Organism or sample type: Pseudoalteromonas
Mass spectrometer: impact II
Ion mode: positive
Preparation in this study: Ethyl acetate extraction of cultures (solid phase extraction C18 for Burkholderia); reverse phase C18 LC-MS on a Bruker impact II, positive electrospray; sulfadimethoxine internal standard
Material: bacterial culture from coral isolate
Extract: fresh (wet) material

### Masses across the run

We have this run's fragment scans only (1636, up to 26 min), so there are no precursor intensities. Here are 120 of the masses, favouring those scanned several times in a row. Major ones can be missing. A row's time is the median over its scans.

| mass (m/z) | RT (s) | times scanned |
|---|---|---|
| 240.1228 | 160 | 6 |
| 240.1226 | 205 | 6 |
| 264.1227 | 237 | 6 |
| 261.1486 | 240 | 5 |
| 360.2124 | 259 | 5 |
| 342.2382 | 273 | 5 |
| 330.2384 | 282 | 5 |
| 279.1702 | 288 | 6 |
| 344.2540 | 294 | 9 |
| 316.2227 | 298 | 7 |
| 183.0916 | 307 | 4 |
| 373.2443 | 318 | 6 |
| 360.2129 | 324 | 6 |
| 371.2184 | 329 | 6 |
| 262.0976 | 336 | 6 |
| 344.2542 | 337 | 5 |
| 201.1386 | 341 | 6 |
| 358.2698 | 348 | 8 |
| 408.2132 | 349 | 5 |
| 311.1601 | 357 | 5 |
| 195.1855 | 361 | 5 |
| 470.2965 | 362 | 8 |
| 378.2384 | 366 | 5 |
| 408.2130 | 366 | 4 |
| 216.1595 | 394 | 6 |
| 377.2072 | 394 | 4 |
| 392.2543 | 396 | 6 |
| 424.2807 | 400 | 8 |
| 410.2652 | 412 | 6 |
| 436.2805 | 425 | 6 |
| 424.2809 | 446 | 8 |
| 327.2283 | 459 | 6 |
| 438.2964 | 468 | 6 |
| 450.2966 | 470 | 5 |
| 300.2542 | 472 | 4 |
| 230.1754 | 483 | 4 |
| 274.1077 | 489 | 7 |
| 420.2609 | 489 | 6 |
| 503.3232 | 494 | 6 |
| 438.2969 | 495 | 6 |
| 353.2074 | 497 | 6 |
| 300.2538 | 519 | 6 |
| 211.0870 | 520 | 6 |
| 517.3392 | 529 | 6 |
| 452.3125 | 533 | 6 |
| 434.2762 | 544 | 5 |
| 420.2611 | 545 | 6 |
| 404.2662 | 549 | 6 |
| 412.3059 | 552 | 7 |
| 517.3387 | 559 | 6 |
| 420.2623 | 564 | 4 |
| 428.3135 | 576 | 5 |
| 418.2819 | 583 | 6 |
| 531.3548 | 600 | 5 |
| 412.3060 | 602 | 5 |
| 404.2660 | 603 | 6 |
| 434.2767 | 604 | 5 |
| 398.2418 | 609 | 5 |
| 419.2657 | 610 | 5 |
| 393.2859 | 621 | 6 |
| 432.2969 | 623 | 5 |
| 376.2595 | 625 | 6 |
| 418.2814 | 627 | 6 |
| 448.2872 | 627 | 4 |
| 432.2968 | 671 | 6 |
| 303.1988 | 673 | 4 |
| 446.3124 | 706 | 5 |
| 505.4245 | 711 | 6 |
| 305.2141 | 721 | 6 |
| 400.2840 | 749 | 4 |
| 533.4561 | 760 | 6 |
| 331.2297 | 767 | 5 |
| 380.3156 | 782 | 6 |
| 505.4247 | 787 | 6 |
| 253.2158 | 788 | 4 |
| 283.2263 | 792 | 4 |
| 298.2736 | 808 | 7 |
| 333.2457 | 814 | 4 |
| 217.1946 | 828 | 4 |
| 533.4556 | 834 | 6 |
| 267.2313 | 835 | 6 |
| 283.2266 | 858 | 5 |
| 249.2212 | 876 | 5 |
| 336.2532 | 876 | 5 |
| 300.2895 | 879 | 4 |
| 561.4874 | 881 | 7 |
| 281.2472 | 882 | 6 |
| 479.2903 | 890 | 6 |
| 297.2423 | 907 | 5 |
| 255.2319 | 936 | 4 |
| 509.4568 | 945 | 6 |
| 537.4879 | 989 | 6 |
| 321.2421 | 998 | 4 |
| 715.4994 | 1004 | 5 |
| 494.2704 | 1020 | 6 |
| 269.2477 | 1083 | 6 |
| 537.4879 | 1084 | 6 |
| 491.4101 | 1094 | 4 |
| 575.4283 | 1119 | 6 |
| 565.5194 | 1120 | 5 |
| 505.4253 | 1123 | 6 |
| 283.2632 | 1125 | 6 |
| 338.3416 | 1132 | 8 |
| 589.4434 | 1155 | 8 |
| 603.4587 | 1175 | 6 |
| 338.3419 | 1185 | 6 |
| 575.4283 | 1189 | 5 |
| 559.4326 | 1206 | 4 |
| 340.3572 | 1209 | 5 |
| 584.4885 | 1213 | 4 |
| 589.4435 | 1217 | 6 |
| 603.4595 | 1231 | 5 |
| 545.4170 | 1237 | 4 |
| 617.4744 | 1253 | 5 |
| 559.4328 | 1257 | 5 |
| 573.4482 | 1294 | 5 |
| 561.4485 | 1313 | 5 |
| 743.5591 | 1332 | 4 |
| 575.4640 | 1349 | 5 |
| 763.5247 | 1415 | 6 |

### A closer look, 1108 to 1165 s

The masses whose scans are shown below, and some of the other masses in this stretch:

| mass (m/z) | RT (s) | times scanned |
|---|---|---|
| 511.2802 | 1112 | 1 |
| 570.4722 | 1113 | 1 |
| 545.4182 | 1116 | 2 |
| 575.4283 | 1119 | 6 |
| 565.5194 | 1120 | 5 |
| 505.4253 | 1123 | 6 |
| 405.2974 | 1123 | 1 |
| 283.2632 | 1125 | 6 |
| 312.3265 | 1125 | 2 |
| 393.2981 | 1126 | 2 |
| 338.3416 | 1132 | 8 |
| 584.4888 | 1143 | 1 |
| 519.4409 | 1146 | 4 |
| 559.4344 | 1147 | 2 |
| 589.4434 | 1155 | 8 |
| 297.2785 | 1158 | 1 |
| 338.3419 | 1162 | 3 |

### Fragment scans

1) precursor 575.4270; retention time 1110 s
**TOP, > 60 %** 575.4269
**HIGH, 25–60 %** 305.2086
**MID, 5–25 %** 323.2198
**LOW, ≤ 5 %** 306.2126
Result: C33H60NaO6+; most likely C33H60O6 as [M+Na]+. No structure assigned. Another ion of the same compound would help confirm this. Confidence 0.71.
Peaks:
m/z 305.2086 C17H30NaO3+
m/z 575.4269 C33H60NaO6+ (precursor)

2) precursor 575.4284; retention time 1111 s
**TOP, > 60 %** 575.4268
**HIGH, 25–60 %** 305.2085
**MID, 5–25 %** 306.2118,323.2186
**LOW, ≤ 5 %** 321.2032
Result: C33H60NaO6+; most likely C33H60O6 as [M+Na]+. No structure assigned. Another ion of the same compound would help confirm this. Confidence 0.71.
Peaks:
m/z 305.2085 C17H30NaO3+
m/z 321.2032 C17H30NaO4+
m/z 323.2186 C17H32NaO4+
m/z 575.4268 C33H60NaO6+ (precursor)

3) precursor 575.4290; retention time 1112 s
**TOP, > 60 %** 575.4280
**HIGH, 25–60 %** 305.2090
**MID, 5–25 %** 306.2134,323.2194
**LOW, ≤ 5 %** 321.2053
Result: C33H60NaO6+; most likely C33H60O6 as [M+Na]+. No structure assigned. Another ion of the same compound would help confirm this. Confidence 0.71.
Peaks:
m/z 305.2090 C17H30NaO3+
m/z 321.2053 C19H29O4+
m/z 323.2194 C17H32NaO4+
m/z 575.4280 C33H60NaO6+ (precursor)

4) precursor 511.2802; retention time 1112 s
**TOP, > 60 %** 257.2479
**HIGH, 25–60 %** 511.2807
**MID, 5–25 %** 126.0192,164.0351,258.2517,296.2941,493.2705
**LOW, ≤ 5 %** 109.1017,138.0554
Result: C29H39N2O6+; most likely C29H38N2O6 as [M+H]+. No structure assigned.

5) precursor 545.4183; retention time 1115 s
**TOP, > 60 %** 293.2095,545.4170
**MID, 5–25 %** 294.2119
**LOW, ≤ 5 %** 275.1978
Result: Tentative composition C32H58NaO5+. Confidence 0.81.
Peaks:
m/z 275.1978 C16H28NaO2+
m/z 545.4170 C32H58NaO5+ (precursor)

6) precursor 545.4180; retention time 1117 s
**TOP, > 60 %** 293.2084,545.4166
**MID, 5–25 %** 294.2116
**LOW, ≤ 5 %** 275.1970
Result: Tentative composition C32H58NaO5+. Confidence 0.81.
Peaks:
m/z 275.1970 C16H28NaO2+
m/z 293.2084 C16H30NaO3+
m/z 545.4166 C32H58NaO5+ (precursor)

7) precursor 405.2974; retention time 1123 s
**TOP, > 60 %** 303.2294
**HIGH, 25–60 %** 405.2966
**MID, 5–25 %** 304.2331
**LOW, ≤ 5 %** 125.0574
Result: Tentative composition C23H42NaO4+. Confidence 0.88. Likely class: Fatty Acyls.
Structure candidates for C23H42O4 [M+Na]+, most likely first:
1,5-dihydroxypentyl (9Z,12Z)-octadeca-9,12-dienoate, CCCCCC=CCC=CCCCCCCCC(=O)OC(O)CCCCO (0.11)
not listed (0.89)
Peaks:
m/z 125.0574 C5H10NaO2+
m/z 303.2294 C18H32NaO2+
m/z 405.2966 C23H42NaO4+ (precursor)

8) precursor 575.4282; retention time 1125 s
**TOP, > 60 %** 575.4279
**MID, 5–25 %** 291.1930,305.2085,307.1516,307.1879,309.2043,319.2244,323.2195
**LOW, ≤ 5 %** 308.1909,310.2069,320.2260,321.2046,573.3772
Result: Tentative composition C33H60NaO6+. Another ion of the same compound would help confirm this. Confidence 0.53.
Peaks:
m/z 291.1930 C16H28NaO3+
m/z 305.2085 C17H30NaO3+
m/z 307.1516 C15H24NaO5+
m/z 307.1879 C16H28NaO4+
m/z 319.2244 C18H32NaO3+
m/z 323.2195 C17H32NaO4+
m/z 575.4279 C33H60NaO6+ (precursor)

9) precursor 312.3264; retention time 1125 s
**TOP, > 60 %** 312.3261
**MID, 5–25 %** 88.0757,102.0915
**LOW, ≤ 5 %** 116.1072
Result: C20H42NO+; most likely C20H41NO as [M+H]+. No structure assigned. Confidence 0.89.
Peaks:
m/z 88.0757 C4H10NO+
m/z 102.0915 C5H12NO+
m/z 116.1072 C6H14NO+
m/z 312.3261 C20H42NO+ (precursor)

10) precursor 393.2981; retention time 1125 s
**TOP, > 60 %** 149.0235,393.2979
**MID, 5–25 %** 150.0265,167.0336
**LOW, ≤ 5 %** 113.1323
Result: C22H42NaO4+; most likely C22H42O4 as [M+Na]+. No structure assigned.

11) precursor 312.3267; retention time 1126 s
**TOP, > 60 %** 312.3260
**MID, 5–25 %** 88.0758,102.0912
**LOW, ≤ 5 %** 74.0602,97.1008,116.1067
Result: C20H42NO+; most likely C20H41NO as [M+H]+. No structure assigned. Confidence 0.99.
Structure candidates for C20H41NO [M+H]+, most likely first:
Icosanamide, CCCCCCCCCCCCCCCCCCCC(N)=O (0.50)
3,7,11,15-tetramethylhexadecanamide, CC(C)CCCC(C)CCCC(C)CCCC(C)CC(N)=O (0.04)
not listed (0.46)
Peaks:
m/z 74.0602 C3H8NO+
m/z 88.0758 C4H10NO+
m/z 97.1008 C7H13+
m/z 102.0912 C5H12NO+
m/z 116.1067 C6H14NO+
m/z 312.3260 C20H42NO+ (precursor)

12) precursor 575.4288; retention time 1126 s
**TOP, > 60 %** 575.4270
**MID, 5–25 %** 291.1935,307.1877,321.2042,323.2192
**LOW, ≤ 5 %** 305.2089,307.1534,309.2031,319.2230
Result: Ranked ion formulas (unconfirmed): C33H60NaO6+ 0.08.

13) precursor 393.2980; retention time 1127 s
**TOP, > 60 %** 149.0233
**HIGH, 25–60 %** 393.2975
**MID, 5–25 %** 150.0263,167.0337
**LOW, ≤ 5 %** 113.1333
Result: C22H42NaO4+; most likely C22H42O4 as [M+Na]+. No structure assigned.

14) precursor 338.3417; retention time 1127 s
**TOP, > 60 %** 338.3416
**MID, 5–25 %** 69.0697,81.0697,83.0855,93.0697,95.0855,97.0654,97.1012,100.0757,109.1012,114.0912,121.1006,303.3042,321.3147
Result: C22H44NO+; most likely C22H43NO as [M+H]+. No structure assigned. Confidence 0.96. Likely class: Fatty Acyls.
Peaks:
m/z 69.0697 C5H9+
m/z 81.0697 C6H9+
m/z 83.0855 C6H11+
m/z 93.0697 C7H9+
m/z 95.0855 C7H11+
m/z 97.0654 C6H9O+
m/z 97.1012 C7H13+
m/z 100.0757 C5H10NO+
m/z 109.1012 C8H13+
m/z 114.0912 C6H12NO+
m/z 121.1006 C9H13+
m/z 303.3042 C22H39+ (H2O + NH3 lost)
m/z 321.3147 C22H41O+ (NH3 lost)
m/z 338.3416 C22H44NO+ (precursor)

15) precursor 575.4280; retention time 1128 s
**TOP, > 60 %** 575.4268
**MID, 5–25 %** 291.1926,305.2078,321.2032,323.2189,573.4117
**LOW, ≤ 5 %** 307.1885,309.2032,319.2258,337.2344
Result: Ranked ion formulas (unconfirmed): C33H60NaO6+ 0.23.

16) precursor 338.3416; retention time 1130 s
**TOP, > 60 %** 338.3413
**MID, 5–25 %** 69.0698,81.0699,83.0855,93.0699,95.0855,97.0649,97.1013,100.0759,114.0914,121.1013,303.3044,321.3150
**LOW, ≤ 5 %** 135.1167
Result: C22H44NO+; most likely C22H43NO as [M+H]+. No structure assigned. Confidence 0.96. Likely class: Fatty Acyls.
Peaks:
m/z 69.0698 C5H9+
m/z 81.0699 C6H9+
m/z 83.0855 C6H11+
m/z 93.0699 C7H9+
m/z 95.0855 C7H11+
m/z 97.0649 C6H9O+
m/z 97.1013 C7H13+
m/z 100.0759 C5H10NO+
m/z 114.0914 C6H12NO+
m/z 121.1013 C9H13+
m/z 135.1167 C10H15+
m/z 303.3044 C22H39+ (H2O + NH3 lost)
m/z 321.3150 C22H41O+ (NH3 lost)
m/z 338.3413 C22H44NO+ (precursor)

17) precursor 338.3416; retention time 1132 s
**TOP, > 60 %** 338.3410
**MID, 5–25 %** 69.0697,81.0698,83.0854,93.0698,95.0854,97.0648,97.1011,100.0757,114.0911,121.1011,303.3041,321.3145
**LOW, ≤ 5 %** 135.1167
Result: C22H44NO+; most likely C22H43NO as [M+H]+. No structure assigned. Confidence 0.96.
Peaks:
m/z 69.0697 C5H9+
m/z 81.0698 C6H9+
m/z 83.0854 C6H11+
m/z 93.0698 C7H9+
m/z 95.0854 C7H11+
m/z 97.0648 C6H9O+
m/z 97.1011 C7H13+
m/z 100.0757 C5H10NO+
m/z 114.0911 C6H12NO+
m/z 121.1011 C9H13+
m/z 135.1167 C10H15+
m/z 303.3041 C22H39+ (H2O + NH3 lost)
m/z 321.3145 C22H41O+ (NH3 lost)
m/z 338.3410 C22H44NO+ (precursor)

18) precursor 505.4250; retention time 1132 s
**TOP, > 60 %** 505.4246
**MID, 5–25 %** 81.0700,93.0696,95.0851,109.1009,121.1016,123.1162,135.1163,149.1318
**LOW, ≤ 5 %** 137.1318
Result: The ion is C32H57O4+. This scan alone may not settle the call. Confidence 0.96.
Peaks:
m/z 81.0700 C6H9+
m/z 93.0696 C7H9+
m/z 95.0851 C7H11+
m/z 109.1009 C8H13+
m/z 121.1016 C9H13+
m/z 123.1162 C9H15+
m/z 135.1163 C10H15+
m/z 137.1318 C10H17+
m/z 149.1318 C11H17+
m/z 505.4246 C32H57O4+ (precursor)

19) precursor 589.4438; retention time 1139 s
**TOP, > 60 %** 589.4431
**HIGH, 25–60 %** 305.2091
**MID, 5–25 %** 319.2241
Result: Tentative composition C34H62NaO6+. Confidence 0.50.
Peaks:
m/z 305.2091 C17H30NaO3+
m/z 319.2241 C18H32NaO3+
m/z 589.4431 C34H62NaO6+ (precursor)

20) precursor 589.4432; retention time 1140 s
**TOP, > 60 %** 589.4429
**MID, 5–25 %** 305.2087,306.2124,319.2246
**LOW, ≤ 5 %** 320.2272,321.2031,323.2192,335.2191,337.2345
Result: Tentative composition C34H62NaO6+. Confidence 0.50.
Peaks:
m/z 305.2087 C17H30NaO3+
m/z 319.2246 C18H32NaO3+
m/z 321.2031 C17H30NaO4+
m/z 323.2192 C17H32NaO4+
m/z 335.2191 C18H32NaO4+
m/z 337.2345 C18H34NaO4+
m/z 589.4429 C34H62NaO6+ (precursor)

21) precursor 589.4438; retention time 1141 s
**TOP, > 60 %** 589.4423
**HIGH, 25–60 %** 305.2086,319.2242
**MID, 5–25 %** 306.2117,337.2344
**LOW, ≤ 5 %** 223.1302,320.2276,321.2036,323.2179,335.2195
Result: Tentative composition C34H62NaO6+. Confidence 0.50.
Peaks:
m/z 305.2086 C17H30NaO3+
m/z 319.2242 C18H32NaO3+
m/z 321.2036 C17H30NaO4+
m/z 323.2179 C17H32NaO4+
m/z 335.2195 C18H32NaO4+
m/z 337.2344 C18H34NaO4+
m/z 589.4423 C34H62NaO6+ (precursor)

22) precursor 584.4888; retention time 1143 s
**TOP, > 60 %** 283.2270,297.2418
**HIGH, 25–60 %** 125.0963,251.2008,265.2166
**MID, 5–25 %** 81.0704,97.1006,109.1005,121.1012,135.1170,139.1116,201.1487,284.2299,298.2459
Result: Tentative composition C34H66NO6+. Confidence 0.55.
Peaks:
m/z 81.0704 C6H9+
m/z 97.1006 C7H13+
m/z 109.1005 C8H13+
m/z 121.1012 C9H13+
m/z 125.0963 C8H13O+
m/z 135.1170 C10H15+
m/z 139.1116 C9H15O+
m/z 201.1487 C11H21O3+
m/z 251.2008 C16H27O2+
m/z 265.2166 C17H29O2+
m/z 283.2270 C17H31O3+
m/z 297.2418 C18H33O3+

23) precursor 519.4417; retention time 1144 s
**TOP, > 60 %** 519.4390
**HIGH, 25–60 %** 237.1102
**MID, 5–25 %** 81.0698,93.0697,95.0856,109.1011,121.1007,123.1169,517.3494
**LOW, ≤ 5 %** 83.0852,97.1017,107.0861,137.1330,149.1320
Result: Tentative composition C33H59O4+. Confidence 0.52.
Peaks:
m/z 81.0698 C6H9+
m/z 83.0852 C6H11+
m/z 93.0697 C7H9+
m/z 95.0856 C7H11+
m/z 97.1017 C7H13+
m/z 107.0861 C8H11+
m/z 109.1011 C8H13+
m/z 121.1007 C9H13+
m/z 123.1169 C9H15+
m/z 137.1330 C10H17+
m/z 149.1320 C11H17+
m/z 519.4390 C33H59O4+ (precursor)

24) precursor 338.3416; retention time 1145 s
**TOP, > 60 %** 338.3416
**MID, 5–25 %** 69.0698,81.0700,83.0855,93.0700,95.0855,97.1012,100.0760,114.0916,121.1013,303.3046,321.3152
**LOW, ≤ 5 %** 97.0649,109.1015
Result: C22H44NO+; most likely C22H43NO as [M+H]+. No structure assigned. Confidence 0.96.
Peaks:
m/z 69.0698 C5H9+
m/z 81.0700 C6H9+
m/z 83.0855 C6H11+
m/z 93.0700 C7H9+
m/z 95.0855 C7H11+
m/z 97.0649 C6H9O+
m/z 97.1012 C7H13+
m/z 100.0760 C5H10NO+
m/z 109.1015 C8H13+
m/z 114.0916 C6H12NO+
m/z 121.1013 C9H13+
m/z 303.3046 C22H39+ (H2O + NH3 lost)
m/z 321.3152 C22H41O+ (NH3 lost)
m/z 338.3416 C22H44NO+ (precursor)

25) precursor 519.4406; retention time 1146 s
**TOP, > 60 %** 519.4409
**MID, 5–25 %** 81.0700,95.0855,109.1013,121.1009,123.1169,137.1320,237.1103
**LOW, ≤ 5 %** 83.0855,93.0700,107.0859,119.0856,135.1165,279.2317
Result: Tentative composition C33H59O4+. Confidence 0.52.
Peaks:
m/z 81.0700 C6H9+
m/z 83.0855 C6H11+
m/z 93.0700 C7H9+
m/z 95.0855 C7H11+
m/z 107.0859 C8H11+
m/z 109.1013 C8H13+
m/z 119.0856 C9H11+
m/z 121.1009 C9H13+
m/z 123.1169 C9H15+
m/z 135.1165 C10H15+
m/z 137.1320 C10H17+
m/z 279.2317 C18H31O2+
m/z 519.4409 C33H59O4+ (precursor)

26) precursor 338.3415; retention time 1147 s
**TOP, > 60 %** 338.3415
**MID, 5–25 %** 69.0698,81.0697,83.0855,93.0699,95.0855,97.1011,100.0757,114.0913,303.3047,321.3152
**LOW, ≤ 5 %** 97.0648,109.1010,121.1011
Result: C22H44NO+; most likely C22H43NO as [M+H]+. No structure assigned. Confidence 0.96. Likely class: Fatty Acyls.
Peaks:
m/z 69.0698 C5H9+
m/z 81.0697 C6H9+
m/z 83.0855 C6H11+
m/z 93.0699 C7H9+
m/z 95.0855 C7H11+
m/z 97.0648 C6H9O+
m/z 97.1011 C7H13+
m/z 100.0757 C5H10NO+
m/z 109.1010 C8H13+
m/z 114.0913 C6H12NO+
m/z 121.1011 C9H13+
m/z 303.3047 C22H39+ (H2O + NH3 lost)
m/z 321.3152 C22H41O+ (NH3 lost)
m/z 338.3415 C22H44NO+ (precursor)

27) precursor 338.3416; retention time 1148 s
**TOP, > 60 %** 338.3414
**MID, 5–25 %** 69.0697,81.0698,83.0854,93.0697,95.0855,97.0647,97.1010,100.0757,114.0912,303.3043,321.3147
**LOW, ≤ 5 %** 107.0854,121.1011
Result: C22H44NO+; most likely C22H43NO as [M+H]+. No structure assigned. Confidence 0.96. Likely class: Fatty Acyls.
Peaks:
m/z 69.0697 C5H9+
m/z 81.0698 C6H9+
m/z 83.0854 C6H11+
m/z 93.0697 C7H9+
m/z 95.0855 C7H11+
m/z 97.0647 C6H9O+
m/z 97.1010 C7H13+
m/z 100.0757 C5H10NO+
m/z 107.0854 C8H11+
m/z 114.0912 C6H12NO+
m/z 121.1011 C9H13+
m/z 303.3043 C22H39+ (H2O + NH3 lost)
m/z 321.3147 C22H41O+ (NH3 lost)
m/z 338.3414 C22H44NO+ (precursor)

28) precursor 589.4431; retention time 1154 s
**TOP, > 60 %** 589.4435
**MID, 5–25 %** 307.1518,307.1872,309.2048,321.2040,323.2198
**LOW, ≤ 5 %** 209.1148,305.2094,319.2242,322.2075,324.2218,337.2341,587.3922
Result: Tentative composition C34H62NaO6+. Confidence 0.66.
Peaks:
m/z 209.1148 C10H18NaO3+
m/z 305.2094 C17H30NaO3+
m/z 307.1518 C15H24NaO5+
m/z 307.1872 C16H28NaO4+
m/z 309.2048 C18H29O4+
m/z 319.2242 C18H32NaO3+
m/z 321.2040 C17H30NaO4+
m/z 323.2198 C17H32NaO4+
m/z 337.2341 C18H34NaO4+
m/z 589.4435 C34H62NaO6+ (precursor)

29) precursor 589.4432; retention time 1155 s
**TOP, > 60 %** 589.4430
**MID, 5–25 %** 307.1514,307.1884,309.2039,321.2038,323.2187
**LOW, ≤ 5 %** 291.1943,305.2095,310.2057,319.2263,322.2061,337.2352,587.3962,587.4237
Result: Tentative composition C34H62NaO6+. Confidence 0.66.
Peaks:
m/z 291.1943 C18H27O3+
m/z 307.1514 C15H24NaO5+
m/z 307.1884 C16H28NaO4+
m/z 309.2039 C16H30NaO4+
m/z 319.2263 C20H31O3+
m/z 321.2038 C17H30NaO4+
m/z 323.2187 C17H32NaO4+
m/z 337.2352 C18H34NaO4+
m/z 589.4430 C34H62NaO6+ (precursor)

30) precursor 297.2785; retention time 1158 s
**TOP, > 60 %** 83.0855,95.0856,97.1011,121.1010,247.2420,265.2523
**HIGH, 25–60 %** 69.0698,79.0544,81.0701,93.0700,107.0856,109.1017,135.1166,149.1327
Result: The ion is C19H37O2+. Confidence 1.00. Likely class: Fatty Acyls.
Peaks:
m/z 69.0698 C5H9+
m/z 79.0544 C6H7+
m/z 81.0701 C6H9+
m/z 83.0855 C6H11+
m/z 93.0700 C7H9+
m/z 95.0856 C7H11+
m/z 97.1011 C7H13+
m/z 107.0856 C8H11+
m/z 109.1017 C8H13+
m/z 121.1010 C9H13+
m/z 135.1166 C10H15+
m/z 149.1327 C11H17+
m/z 247.2420 C18H31+
m/z 265.2523 C18H33O+ (CH4O lost)

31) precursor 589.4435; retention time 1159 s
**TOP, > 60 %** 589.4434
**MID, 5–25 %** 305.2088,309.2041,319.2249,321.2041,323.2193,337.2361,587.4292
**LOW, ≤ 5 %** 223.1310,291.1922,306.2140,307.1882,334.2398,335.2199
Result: Tentative composition C34H62NaO6+. Confidence 0.66.
Peaks:
m/z 223.1310 C11H20NaO3+
m/z 291.1922 C16H28NaO3+
m/z 305.2088 C17H30NaO3+
m/z 307.1882 C16H28NaO4+
m/z 309.2041 C16H30NaO4+
m/z 319.2249 C18H32NaO3+
m/z 321.2041 C17H30NaO4+
m/z 323.2193 C17H32NaO4+
m/z 589.4434 C34H62NaO6+ (precursor)

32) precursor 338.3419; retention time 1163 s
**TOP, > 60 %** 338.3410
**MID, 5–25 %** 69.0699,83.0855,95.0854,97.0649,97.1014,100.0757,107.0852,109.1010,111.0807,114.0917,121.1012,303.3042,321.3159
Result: C22H44NO+; most likely C22H43NO as [M+H]+. No structure assigned. Confidence 0.95.
Peaks:
m/z 69.0699 C5H9+
m/z 83.0855 C6H11+
m/z 95.0854 C7H11+
m/z 97.0649 C6H9O+
m/z 97.1014 C7H13+
m/z 100.0757 C5H10NO+
m/z 107.0852 C8H11+
m/z 109.1010 C8H13+
m/z 111.0807 C7H11O+
m/z 114.0917 C6H12NO+
m/z 121.1012 C9H13+
m/z 303.3042 C22H39+ (H2O + NH3 lost)
m/z 321.3159 C22H41O+ (NH3 lost)
m/z 338.3410 C22H44NO+ (precursor)

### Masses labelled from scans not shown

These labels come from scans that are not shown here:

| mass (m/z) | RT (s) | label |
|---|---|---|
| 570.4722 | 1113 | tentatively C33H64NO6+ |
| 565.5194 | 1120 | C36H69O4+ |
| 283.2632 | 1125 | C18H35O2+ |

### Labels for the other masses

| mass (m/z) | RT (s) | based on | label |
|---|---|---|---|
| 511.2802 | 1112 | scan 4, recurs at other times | probably C29H38N2O6 [M+H]+ (perhaps background, or a peak's tail) |
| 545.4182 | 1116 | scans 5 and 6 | tentatively C32H58NaO5+ |
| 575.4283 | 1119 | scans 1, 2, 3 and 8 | probably C33H60O6 [M+Na]+ |
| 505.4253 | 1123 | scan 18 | probably C32H57O4+ |
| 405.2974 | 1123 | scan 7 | tentatively C23H42NaO4+ |
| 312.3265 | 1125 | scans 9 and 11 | probably C20H41NO [M+H]+ |
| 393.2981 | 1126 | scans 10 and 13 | probably C22H42O4 [M+Na]+ |
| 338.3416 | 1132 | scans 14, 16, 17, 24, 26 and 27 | probably C22H43NO [M+H]+ |
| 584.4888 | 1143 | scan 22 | tentatively C34H66NO6+ |
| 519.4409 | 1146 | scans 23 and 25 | tentatively C33H59O4+ |
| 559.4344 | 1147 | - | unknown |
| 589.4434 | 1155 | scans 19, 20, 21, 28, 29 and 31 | tentatively C34H62NaO6+ |
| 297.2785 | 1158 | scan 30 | C19H37O2+ |
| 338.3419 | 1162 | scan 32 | probably C22H43NO [M+H]+ |